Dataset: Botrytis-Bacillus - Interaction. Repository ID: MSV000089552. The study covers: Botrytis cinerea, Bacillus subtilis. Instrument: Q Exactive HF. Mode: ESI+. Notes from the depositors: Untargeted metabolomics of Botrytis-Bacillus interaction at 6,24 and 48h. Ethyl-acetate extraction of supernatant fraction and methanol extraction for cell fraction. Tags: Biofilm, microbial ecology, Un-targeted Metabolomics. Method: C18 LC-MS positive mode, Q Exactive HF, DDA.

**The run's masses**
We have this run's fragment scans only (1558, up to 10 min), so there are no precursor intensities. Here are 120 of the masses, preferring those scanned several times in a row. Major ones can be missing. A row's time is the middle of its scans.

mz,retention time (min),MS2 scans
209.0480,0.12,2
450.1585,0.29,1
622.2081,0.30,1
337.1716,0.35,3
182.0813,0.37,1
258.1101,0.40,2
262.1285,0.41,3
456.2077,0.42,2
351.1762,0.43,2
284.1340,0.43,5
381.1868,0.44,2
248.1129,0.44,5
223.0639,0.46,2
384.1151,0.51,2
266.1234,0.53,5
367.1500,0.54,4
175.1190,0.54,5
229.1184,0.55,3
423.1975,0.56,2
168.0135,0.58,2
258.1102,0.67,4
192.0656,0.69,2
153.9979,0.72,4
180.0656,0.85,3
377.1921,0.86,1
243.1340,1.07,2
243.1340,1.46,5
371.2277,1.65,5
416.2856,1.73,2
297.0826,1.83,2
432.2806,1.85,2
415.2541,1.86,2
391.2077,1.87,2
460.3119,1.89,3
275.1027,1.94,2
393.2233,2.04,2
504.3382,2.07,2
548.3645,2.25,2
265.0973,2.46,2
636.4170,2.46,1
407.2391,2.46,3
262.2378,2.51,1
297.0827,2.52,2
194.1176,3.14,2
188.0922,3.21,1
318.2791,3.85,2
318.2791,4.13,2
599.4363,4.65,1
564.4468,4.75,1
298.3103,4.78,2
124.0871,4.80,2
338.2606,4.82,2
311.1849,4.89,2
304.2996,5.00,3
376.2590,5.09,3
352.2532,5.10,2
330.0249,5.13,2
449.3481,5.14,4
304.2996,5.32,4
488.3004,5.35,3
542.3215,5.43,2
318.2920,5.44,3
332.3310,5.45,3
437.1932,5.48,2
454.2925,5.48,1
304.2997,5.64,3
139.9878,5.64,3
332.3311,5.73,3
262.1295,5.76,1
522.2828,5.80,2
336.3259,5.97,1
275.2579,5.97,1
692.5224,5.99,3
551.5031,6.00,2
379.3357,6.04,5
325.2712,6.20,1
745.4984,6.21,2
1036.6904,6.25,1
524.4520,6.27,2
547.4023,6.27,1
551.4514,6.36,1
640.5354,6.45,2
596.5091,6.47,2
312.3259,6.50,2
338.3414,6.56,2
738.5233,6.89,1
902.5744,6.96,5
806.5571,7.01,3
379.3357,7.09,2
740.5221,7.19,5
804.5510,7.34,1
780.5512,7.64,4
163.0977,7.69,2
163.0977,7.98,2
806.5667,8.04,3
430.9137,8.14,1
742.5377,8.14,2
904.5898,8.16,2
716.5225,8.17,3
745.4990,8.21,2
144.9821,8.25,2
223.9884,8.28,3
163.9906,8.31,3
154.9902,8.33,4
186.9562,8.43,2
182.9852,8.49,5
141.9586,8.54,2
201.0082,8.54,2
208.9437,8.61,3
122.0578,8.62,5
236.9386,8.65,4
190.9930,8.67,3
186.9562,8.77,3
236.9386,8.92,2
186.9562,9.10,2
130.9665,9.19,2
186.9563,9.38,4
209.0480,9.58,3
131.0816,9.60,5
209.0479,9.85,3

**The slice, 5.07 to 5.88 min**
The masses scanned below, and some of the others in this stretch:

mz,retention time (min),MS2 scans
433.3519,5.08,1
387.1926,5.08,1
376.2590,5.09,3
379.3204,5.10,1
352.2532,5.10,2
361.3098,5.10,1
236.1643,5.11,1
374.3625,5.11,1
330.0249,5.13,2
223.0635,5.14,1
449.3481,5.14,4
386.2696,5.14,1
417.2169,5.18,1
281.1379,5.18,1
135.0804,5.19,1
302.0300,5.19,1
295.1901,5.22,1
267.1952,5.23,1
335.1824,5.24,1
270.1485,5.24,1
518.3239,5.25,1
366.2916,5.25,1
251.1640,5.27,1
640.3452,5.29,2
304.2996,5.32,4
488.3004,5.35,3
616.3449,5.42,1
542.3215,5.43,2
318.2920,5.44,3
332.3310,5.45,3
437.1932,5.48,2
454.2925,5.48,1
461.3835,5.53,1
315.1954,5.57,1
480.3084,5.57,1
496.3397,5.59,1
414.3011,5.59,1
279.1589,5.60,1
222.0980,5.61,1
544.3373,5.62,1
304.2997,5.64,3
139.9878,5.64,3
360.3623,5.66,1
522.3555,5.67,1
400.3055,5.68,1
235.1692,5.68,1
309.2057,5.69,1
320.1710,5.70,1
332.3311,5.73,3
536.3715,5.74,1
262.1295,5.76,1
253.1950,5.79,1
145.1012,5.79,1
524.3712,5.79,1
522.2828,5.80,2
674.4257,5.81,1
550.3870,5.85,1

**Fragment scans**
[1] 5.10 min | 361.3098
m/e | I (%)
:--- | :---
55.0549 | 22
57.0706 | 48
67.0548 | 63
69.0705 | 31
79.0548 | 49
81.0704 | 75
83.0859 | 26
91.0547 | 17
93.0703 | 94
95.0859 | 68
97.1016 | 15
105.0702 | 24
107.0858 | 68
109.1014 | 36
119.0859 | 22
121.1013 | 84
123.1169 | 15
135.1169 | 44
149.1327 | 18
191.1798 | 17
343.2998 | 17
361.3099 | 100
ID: Ion formula C24H41O2+; adduct and structure open. Likely class: Fatty Acyls.
Annotated peaks:
  55.0549 C4H7+
  57.0706 C4H9+
  67.0548 C5H7+
  69.0705 C5H9+
  79.0548 C6H7+
  81.0704 C6H9+
  83.0859 C6H11+
  91.0547 C7H7+
  93.0703 C7H9+
  95.0859 C7H11+
  97.1016 C7H13+
  105.0702 C8H9+
  107.0858 C8H11+
  109.1014 C8H13+
  119.0859 C9H11+
  121.1013 C9H13+
  123.1169 C9H15+
  135.1169 C10H15+
  149.1327 C11H17+
  191.1798 C14H23+
  343.2998 C24H39O+
  361.3099 C24H41O2+ (precursor)

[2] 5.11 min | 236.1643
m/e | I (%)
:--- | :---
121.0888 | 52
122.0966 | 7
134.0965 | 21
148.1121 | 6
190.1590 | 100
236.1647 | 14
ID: Likely formula C14H21NO2 ([M+H]+, ion C14H22NO2+). Likely class: Carboxylic acids and derivatives.
Annotated peaks:
  121.0888 C8H11N+•
  122.0966 C8H12N+
  134.0965 C9H12N+
  148.1121 C10H14N+
  190.1590 C13H20N+
  236.1647 C14H22NO2+ (precursor)
Ranked candidates for C14H21NO2 [M+H]+:
  11% 2-(2,6-dimethylanilino)-4-methylpentanoic acid, Cc1cccc(C)c1NC(CC(C)C)C(=O)O
  6% 2-(3,5-dimethylanilino)-4-methylpentanoic acid, Cc1cc(C)cc(NC(CC(C)C)C(=O)O)c1
  83% something else

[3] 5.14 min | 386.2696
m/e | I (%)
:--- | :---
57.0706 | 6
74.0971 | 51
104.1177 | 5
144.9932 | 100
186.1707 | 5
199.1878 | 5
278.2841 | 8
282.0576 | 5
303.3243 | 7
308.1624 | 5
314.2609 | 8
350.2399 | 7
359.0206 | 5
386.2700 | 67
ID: Ion formula C19H41NNaO3S+; adduct and structure open. This ion alone may not settle the call.
Annotated peaks:
  57.0706 C4H9+
  74.0971 C4H12N+
  144.9932 C3H6NaO3S+
  278.2841 C19H36N+
  386.2700 C19H41NNaO3S+ (precursor)

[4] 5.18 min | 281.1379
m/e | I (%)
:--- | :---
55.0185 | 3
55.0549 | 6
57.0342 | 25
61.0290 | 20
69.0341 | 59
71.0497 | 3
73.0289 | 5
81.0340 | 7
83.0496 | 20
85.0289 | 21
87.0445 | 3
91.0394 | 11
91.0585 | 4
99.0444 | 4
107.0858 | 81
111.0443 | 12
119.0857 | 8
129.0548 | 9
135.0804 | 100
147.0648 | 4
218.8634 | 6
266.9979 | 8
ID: Ion formula C15H21O5+; adduct and structure open.
Annotated peaks:
  55.0549 C4H7+
  57.0342 C3H5O+
  61.0290 C2H5O2+
  69.0341 C4H5O+
  73.0289 C3H5O2+
  81.0340 C5H5O+
  83.0496 C5H7O+
  85.0289 C4H5O2+
  91.0394 C3H7O3+
  107.0858 C8H11+
  111.0443 C6H7O2+
  119.0857 C9H11+
  129.0548 C6H9O3+
  135.0804 C9H11O+
  147.0648 C6H11O4+
Ranked candidates for C15H22O6 [M+H-H2O]+:
  27% Cc1ccc(C2OC(CO)C(O)C(C(O)CO)O2)cc1C
  9% Cc1ccc(C2OCC(O)C(C(O)C(O)CO)O2)cc1C
  7% Cc1ccc(C2OCC(O)C(C(O)C(O)CO)O2)c(C)c1
  57% something else

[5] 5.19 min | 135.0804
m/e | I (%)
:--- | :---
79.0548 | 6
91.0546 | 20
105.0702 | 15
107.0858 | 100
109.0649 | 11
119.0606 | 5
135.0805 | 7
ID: Ion formula C9H11O+; adduct and structure open. Likely class: Benzene and substituted derivatives.
Annotated peaks:
  79.0548 C6H7+
  91.0546 C7H7+
  105.0702 C8H9+
  107.0858 C8H11+
  109.0649 C7H9O+
  135.0805 C9H11O+ (precursor)

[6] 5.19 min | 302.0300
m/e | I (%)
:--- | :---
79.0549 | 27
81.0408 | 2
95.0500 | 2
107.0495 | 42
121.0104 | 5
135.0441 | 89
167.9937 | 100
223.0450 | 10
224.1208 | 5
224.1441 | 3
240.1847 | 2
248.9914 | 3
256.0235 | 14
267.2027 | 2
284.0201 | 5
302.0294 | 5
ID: [M+H]+ of C15H11NO2S2; best candidate, uncertain: 2-(1,3-benzothiazol-2-ylsulfanyl)-2-phenylacetic acid, O=C(O)C(Sc1nc2ccccc2s1)c1ccccc1. Likely class: Benzothiazoles.
Annotated peaks:
  79.0549 C6H7+
  107.0495 C7H7O+
  121.0104 C7H5S+
  135.0441 C8H7O2+
  167.9937 C7H6NS2+
  284.0201 C15H10NOS2+
  302.0294 C15H12NO2S2+ (precursor)
Ranked candidates for C15H11NO2S2 [M+H]+:
  65% 2-(1,3-benzothiazol-2-ylsulfanyl)-2-phenylacetic acid, O=C(O)C(Sc1nc2ccccc2s1)c1ccccc1
  35% something else

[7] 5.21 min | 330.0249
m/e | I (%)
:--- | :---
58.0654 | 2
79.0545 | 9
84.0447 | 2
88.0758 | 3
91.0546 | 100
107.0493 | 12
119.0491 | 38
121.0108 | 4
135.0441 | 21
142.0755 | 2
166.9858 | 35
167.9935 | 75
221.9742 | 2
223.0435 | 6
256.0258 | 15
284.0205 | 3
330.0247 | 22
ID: Mass differences fit C2H2O3 to 256.0258. By mass alone: 107.0493 C7H7O+, 91.0546 C7H7+, 79.0545 C6H7+. Often a marker: 91.0546 (benzyl or tropylium); isomers are possible. No confident formula. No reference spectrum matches.

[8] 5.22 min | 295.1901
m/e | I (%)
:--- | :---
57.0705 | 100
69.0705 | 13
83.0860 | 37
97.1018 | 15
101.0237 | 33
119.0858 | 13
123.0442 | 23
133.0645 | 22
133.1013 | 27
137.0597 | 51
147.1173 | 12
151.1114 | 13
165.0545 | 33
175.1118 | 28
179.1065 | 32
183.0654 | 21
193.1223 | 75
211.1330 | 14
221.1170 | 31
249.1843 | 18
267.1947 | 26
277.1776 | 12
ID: Ion formula C17H27O4+; adduct and structure open.
Annotated peaks:
  57.0705 C4H9+
  69.0705 C5H9+
  83.0860 C6H11+
  97.1018 C7H13+
  101.0237 C4H5O3+
  119.0858 C9H11+
  123.0442 C7H7O2+
  133.0645 C9H9O+
  133.1013 C10H13+
  137.0597 C8H9O2+
  147.1173 C11H15+
  151.1114 C10H15O+
  165.0545 C9H9O3+
  175.1118 C12H15O+
  179.1065 C11H15O2+
  183.0654 C9H11O4+
  193.1223 C12H17O2+
  211.1330 C12H19O3+
  221.1170 C13H17O3+
Ranked candidates for C17H26O4 [M+H]+:
  14% CC(C)(C)C1=CC(O)(CCC(=O)O)C=C(C(C)(C)C)C1=O
  86% something else

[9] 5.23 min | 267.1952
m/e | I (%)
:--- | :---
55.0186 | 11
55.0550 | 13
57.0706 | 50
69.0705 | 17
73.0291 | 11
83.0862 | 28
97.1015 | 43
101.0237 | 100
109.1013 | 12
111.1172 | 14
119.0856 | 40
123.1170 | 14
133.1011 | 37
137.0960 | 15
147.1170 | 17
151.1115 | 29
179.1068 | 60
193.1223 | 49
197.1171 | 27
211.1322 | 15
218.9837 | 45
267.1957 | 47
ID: Ion formula C16H27O3+; adduct and structure open.
Annotated peaks:
  55.0186 C3H3O+
  55.0550 C4H7+
  57.0706 C4H9+
  69.0705 C5H9+
  73.0291 C3H5O2+
  83.0862 C6H11+
  97.1015 C7H13+
  101.0237 C4H5O3+
  109.1013 C8H13+
  111.1172 C8H15+
  119.0856 C9H11+
  123.1170 C9H15+
  133.1011 C10H13+
  137.0960 C9H13O+
  147.1170 C11H15+
  151.1115 C10H15O+
  179.1068 C11H15O2+
  193.1223 C12H17O2+
  197.1171 C11H17O3+
  267.1957 C16H27O3+ (precursor)

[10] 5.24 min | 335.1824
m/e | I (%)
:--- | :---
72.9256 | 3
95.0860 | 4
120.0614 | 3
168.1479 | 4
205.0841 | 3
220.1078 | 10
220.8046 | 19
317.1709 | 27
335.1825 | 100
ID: Tentative composition C17H28NaO5+. A better scan would help confirm this.

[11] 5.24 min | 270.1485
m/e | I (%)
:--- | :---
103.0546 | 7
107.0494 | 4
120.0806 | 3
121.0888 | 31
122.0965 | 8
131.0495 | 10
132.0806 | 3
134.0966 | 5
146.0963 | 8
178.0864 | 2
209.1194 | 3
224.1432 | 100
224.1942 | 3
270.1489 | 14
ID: Likely formula C17H19NO2 ([M+H]+, ion C17H20NO2+). Likely class: Carboxylic acids and derivatives.
Annotated peaks:
  103.0546 C8H7+
  107.0494 C7H7O+
  121.0888 C8H11N+•
  122.0965 C8H12N+
  131.0495 C9H7O+
  134.0966 C9H12N+
  146.0963 C10H12N+
  224.1432 C16H18N+
  270.1489 C17H20NO2+ (precursor)
Ranked candidates for C17H19NO2 [M+H]+:
  12% Cc1cc(C)cc(NC(Cc2ccccc2)C(=O)O)c1 (in silico)
  3% 2-(3,4-dimethylanilino)-3-phenylpropanoic acid, Cc1ccc(NC(Cc2ccccc2)C(=O)O)cc1C
  3% 2-(2,6-dimethylanilino)-3-phenylpropanoic acid, Cc1cccc(C)c1NC(Cc1ccccc1)C(=O)O
  82% something else

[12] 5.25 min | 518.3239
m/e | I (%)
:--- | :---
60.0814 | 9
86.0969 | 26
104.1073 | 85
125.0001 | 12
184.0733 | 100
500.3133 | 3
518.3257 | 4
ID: Level 3: LPC 18:3 | C26H48NO7P | [M+H]+.
Annotated peaks:
  60.0814 C3H10N+
  86.0969 C5H12N+
  104.1073 C5H14NO+
  125.0001 C2H6O4P+
  184.0733 C5H15NO4P+
  518.3257 C26H49NO7P+ (precursor)

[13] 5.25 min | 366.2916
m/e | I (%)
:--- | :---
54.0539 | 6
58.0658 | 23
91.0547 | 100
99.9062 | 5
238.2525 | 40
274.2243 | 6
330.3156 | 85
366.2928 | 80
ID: Likely formula C23H40ClN ([M+H]+, ion C23H41ClN+). Likely class: Benzene and substituted derivatives.
Annotated peaks:
  58.0658 C3H8N+
  91.0547 C7H7+
  238.2525 C16H32N+
  330.3156 C23H40N+
  366.2928 C23H41ClN+ (precursor)

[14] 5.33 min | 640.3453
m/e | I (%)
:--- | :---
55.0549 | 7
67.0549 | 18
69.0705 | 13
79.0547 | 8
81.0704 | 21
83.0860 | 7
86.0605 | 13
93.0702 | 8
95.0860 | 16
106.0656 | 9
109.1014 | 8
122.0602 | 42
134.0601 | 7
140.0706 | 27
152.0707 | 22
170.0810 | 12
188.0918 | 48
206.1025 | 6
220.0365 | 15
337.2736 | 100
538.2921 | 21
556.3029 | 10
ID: Likely formula C29H54NO12P ([M+H]+, ion C29H55NO12P+).
Annotated peaks:
  55.0549 C4H7+
  67.0549 C5H7+
  69.0705 C5H9+
  79.0547 C6H7+
  81.0704 C6H9+
  83.0860 C6H11+
  86.0605 C4H8NO+
  93.0702 C7H9+
  95.0860 C7H11+
  106.0656 C7H8N+
  109.1014 C8H13+
  122.0602 C7H8NO+
  134.0601 C8H8NO+
  140.0706 C7H10NO2+
  152.0707 C8H10NO2+
  170.0810 C8H12NO3+
  188.0918 C8H14NO4+
  206.1025 C8H16NO5+
  220.0365 C7H11NO5P+
  337.2736 C21H37O3+
  556.3029 C28H47NO8P+
Ranked candidates for C29H54NO12P [M+H]+:
  39% CCCCCC=CCC=CCCCCCCCC(=O)OCC(O)COP(=O)(O)OCCNCC1(O)OCC(O)C(O)C1O
  27% CCCCCC=CCC=CCCCCCCCC(=O)OC(CO)COP(=O)(O)OCCNCC1(O)OCC(O)C(O)C1O
  6% Hexosyl LPE 18:2, CCCCCC=CCC=CCCCCCCCC(=O)OC(CO)COP(=O)(O)OCCNC1OC(CO)C(O)C(O)C1O
  28% something else

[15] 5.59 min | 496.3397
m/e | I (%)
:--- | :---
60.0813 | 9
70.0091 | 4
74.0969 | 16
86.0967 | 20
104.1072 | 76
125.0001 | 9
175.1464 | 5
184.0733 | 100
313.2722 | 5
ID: LPC 16:0, C24H50NO7P, [M+H]+; lysophosphatidylcholine by its class-specific fragments. The spectrum gives chain length, not branching or attachment site.
Annotated peaks:
  60.0813 C3H10N+
  74.0969 C4H12N+
  86.0967 C5H12N+
  104.1072 C5H14NO+
  125.0001 C2H6O4P+
  184.0733 C5H15NO4P+

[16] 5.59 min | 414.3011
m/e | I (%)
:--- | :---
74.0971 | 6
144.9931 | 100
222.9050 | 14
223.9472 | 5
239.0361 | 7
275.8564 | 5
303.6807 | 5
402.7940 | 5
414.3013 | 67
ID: Ion formula C21H45NNaO3S+; adduct and structure open. This ion alone may not settle the call.
Annotated peaks:
  74.0971 C4H12N+
  144.9931 C3H6NaO3S+
  414.3013 C21H45NNaO3S+ (precursor)

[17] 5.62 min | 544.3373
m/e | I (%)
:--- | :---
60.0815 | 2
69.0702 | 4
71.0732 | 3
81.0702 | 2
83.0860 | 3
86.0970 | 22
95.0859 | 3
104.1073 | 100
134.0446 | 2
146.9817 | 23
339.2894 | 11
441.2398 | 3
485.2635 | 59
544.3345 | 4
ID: Lipid LPC 18:1 (C26H52NO7P, [M+Na]+), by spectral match.
Annotated peaks:
  81.0702 C6H9+
  83.0860 C6H11+
  86.0970 C5H12N+
  95.0859 C7H11+
  104.1073 C5H14NO+
  146.9817 C2H5NaO4P+
  339.2894 C21H39O3+
  441.2398 C21H39NaO6P+
  485.2635 C23H43NaO7P+
  544.3345 C26H52NNaO7P+ (precursor)

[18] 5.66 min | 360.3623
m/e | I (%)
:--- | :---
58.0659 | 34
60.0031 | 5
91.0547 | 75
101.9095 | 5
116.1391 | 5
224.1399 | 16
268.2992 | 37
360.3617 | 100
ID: [M]+ of C25H46N: Cetalkonium, CCCCCCCCCCCCCCCC[N+](C)(C)Cc1ccccc1, or an isomer much like it.
Annotated peaks:
  58.0659 C3H8N+
  91.0547 C7H7+
  360.3617 C25H46N+ (precursor)

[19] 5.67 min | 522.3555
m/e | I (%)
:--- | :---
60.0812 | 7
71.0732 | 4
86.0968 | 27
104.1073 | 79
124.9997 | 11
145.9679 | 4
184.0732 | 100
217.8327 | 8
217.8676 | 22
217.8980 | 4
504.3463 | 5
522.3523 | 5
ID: Appears at about the same time as scan 17, and together they fit one molecule, C26H52NO7P, as [M+Na]+ there and [M+H]+ here. lysophosphatidylcholine; LPC 18:1; C26H52NO7P; [M+H]+.
Annotated peaks:
  60.0812 C3H10N+
  86.0968 C5H12N+
  104.1073 C5H14NO+
  124.9997 C2H6O4P+
  184.0732 C5H15NO4P+
  504.3463 C26H51NO6P+
  522.3523 C26H53NO7P+ (precursor)

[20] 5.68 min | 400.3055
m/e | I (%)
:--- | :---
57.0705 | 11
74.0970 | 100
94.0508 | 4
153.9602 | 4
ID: Ion formula C22H42NO5+; adduct and structure open.
Annotated peaks:
  57.0705 C4H9+
  74.0970 C4H12N+

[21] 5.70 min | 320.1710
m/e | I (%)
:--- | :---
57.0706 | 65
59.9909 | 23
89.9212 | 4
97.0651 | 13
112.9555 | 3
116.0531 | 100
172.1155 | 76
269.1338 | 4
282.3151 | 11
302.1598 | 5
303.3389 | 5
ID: Likely formula C15H29NO2S2 ([M+H]+, ion C15H30NO2S2+).
Annotated peaks:
  57.0706 C4H9+
  59.9909 CH2NS+
  97.0651 C6H9O+
  116.0531 C5H10NS+
  172.1155 C9H18NS+

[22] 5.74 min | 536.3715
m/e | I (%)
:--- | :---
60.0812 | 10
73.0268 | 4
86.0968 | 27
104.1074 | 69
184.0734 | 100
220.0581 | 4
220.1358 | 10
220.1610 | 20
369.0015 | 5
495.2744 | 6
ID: Lipid: LPC 19:1 (C27H54NO7P, [M+H]+).
Annotated peaks:
  60.0812 C3H10N+
  86.0968 C5H12N+
  104.1074 C5H14NO+
  184.0734 C5H15NO4P+
  220.0581 C4H15NO7P+

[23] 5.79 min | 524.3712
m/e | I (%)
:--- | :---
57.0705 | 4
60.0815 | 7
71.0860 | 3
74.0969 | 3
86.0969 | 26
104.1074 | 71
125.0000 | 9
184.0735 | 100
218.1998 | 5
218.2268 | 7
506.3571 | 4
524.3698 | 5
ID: lysophosphatidylcholine; LPC 18:0; C26H54NO7P; [M+H]+.
Annotated peaks:
  57.0705 C4H9+
  60.0815 C3H10N+
  86.0969 C5H12N+
  104.1074 C5H14NO+
  125.0000 C2H6O4P+
  184.0735 C5H15NO4P+
  524.3698 C26H55NO7P+ (precursor)

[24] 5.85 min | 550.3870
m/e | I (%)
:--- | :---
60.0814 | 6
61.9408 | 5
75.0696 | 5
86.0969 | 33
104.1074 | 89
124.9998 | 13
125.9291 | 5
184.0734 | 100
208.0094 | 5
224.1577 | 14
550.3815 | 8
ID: [M+H]+ of LPC 20:1, C28H56NO7P (rule-based lipid annotation).
Annotated peaks:
  60.0814 C3H10N+
  86.0969 C5H12N+
  104.1074 C5H14NO+
  124.9998 C2H6O4P+
  184.0734 C5H15NO4P+
  550.3815 C28H57NO7P+ (precursor)

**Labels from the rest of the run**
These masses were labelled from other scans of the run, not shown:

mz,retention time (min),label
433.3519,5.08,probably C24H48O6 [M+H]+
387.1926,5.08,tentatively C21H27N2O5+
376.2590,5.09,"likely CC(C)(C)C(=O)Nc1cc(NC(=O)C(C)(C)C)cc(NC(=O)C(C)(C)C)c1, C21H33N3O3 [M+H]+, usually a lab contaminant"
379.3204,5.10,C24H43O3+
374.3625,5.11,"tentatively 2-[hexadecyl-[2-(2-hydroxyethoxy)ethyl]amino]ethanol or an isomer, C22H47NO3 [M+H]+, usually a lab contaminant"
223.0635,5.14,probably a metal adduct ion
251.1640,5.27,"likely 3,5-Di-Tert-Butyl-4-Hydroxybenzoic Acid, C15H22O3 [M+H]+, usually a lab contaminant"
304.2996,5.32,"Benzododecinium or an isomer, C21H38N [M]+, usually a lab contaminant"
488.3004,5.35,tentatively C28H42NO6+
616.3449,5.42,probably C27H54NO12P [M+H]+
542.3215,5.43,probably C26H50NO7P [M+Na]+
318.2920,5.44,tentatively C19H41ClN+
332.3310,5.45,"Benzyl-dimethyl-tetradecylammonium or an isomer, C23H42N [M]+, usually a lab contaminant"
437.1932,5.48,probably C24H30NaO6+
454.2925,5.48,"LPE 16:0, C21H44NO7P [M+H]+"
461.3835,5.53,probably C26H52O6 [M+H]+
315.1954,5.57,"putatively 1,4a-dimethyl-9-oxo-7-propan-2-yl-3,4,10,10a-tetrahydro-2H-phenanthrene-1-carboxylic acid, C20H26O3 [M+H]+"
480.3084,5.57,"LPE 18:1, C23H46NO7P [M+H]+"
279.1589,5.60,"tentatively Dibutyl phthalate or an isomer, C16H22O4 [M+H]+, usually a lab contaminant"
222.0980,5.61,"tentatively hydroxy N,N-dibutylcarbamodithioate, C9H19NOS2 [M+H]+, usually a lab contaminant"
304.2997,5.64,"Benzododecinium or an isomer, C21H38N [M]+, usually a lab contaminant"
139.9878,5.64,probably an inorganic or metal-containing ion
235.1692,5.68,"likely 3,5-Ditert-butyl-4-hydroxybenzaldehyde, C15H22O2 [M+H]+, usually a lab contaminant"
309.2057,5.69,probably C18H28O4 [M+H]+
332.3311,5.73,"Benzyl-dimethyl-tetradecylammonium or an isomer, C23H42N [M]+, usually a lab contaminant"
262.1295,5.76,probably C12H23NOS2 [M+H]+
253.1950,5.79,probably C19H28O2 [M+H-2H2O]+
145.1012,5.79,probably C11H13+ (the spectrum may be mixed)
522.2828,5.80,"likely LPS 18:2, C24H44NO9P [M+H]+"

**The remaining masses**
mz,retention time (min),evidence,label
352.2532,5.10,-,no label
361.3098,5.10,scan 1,C24H41O2+
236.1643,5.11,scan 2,probably C14H21NO2 [M+H]+
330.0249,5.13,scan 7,no label
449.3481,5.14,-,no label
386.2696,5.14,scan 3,probably C19H41NNaO3S+
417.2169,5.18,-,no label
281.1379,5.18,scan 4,C15H21O5+
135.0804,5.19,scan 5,C9H11O+
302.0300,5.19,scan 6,"tentatively 2-(1,3-benzothiazol-2-ylsulfanyl)-2-phenylacetic acid, C15H11NO2S2 [M+H]+"
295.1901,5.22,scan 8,C17H27O4+
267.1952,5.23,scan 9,C16H27O3+
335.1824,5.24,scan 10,tentatively C17H28NaO5+
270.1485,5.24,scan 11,probably C17H19NO2 [M+H]+
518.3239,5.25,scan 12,"LPC 18:3, C26H48NO7P [M+H]+"
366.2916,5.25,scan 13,probably C23H40ClN [M+H]+
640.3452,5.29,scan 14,probably C29H54NO12P [M+H]+
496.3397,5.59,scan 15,"LPC 16:0, C24H50NO7P [M+H]+"
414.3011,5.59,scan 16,probably C21H45NNaO3S+
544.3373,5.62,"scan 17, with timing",probably [M+Na]+ of the molecule that gives 522.3555 (LPC 18:1)
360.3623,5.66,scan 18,"Cetalkonium or an isomer, C25H46N [M]+, usually a lab contaminant"
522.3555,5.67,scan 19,"LPC 18:1, C26H52NO7P [M+H]+"
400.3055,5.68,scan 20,C22H42NO5+
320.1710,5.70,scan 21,probably C15H29NO2S2 [M+H]+
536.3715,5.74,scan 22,"LPC 19:1, C27H54NO7P [M+H]+"
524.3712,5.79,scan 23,"LPC 18:0, C26H54NO7P [M+H]+"
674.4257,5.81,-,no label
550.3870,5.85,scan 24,"LPC 20:1, C28H56NO7P [M+H]+"

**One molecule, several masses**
- At 5.67 min, 2 masses probably come from one molecule, LPC 18:1 (C26H52NO7P): 522.3555 [M+H]+ and 544.3373 [M+Na]+.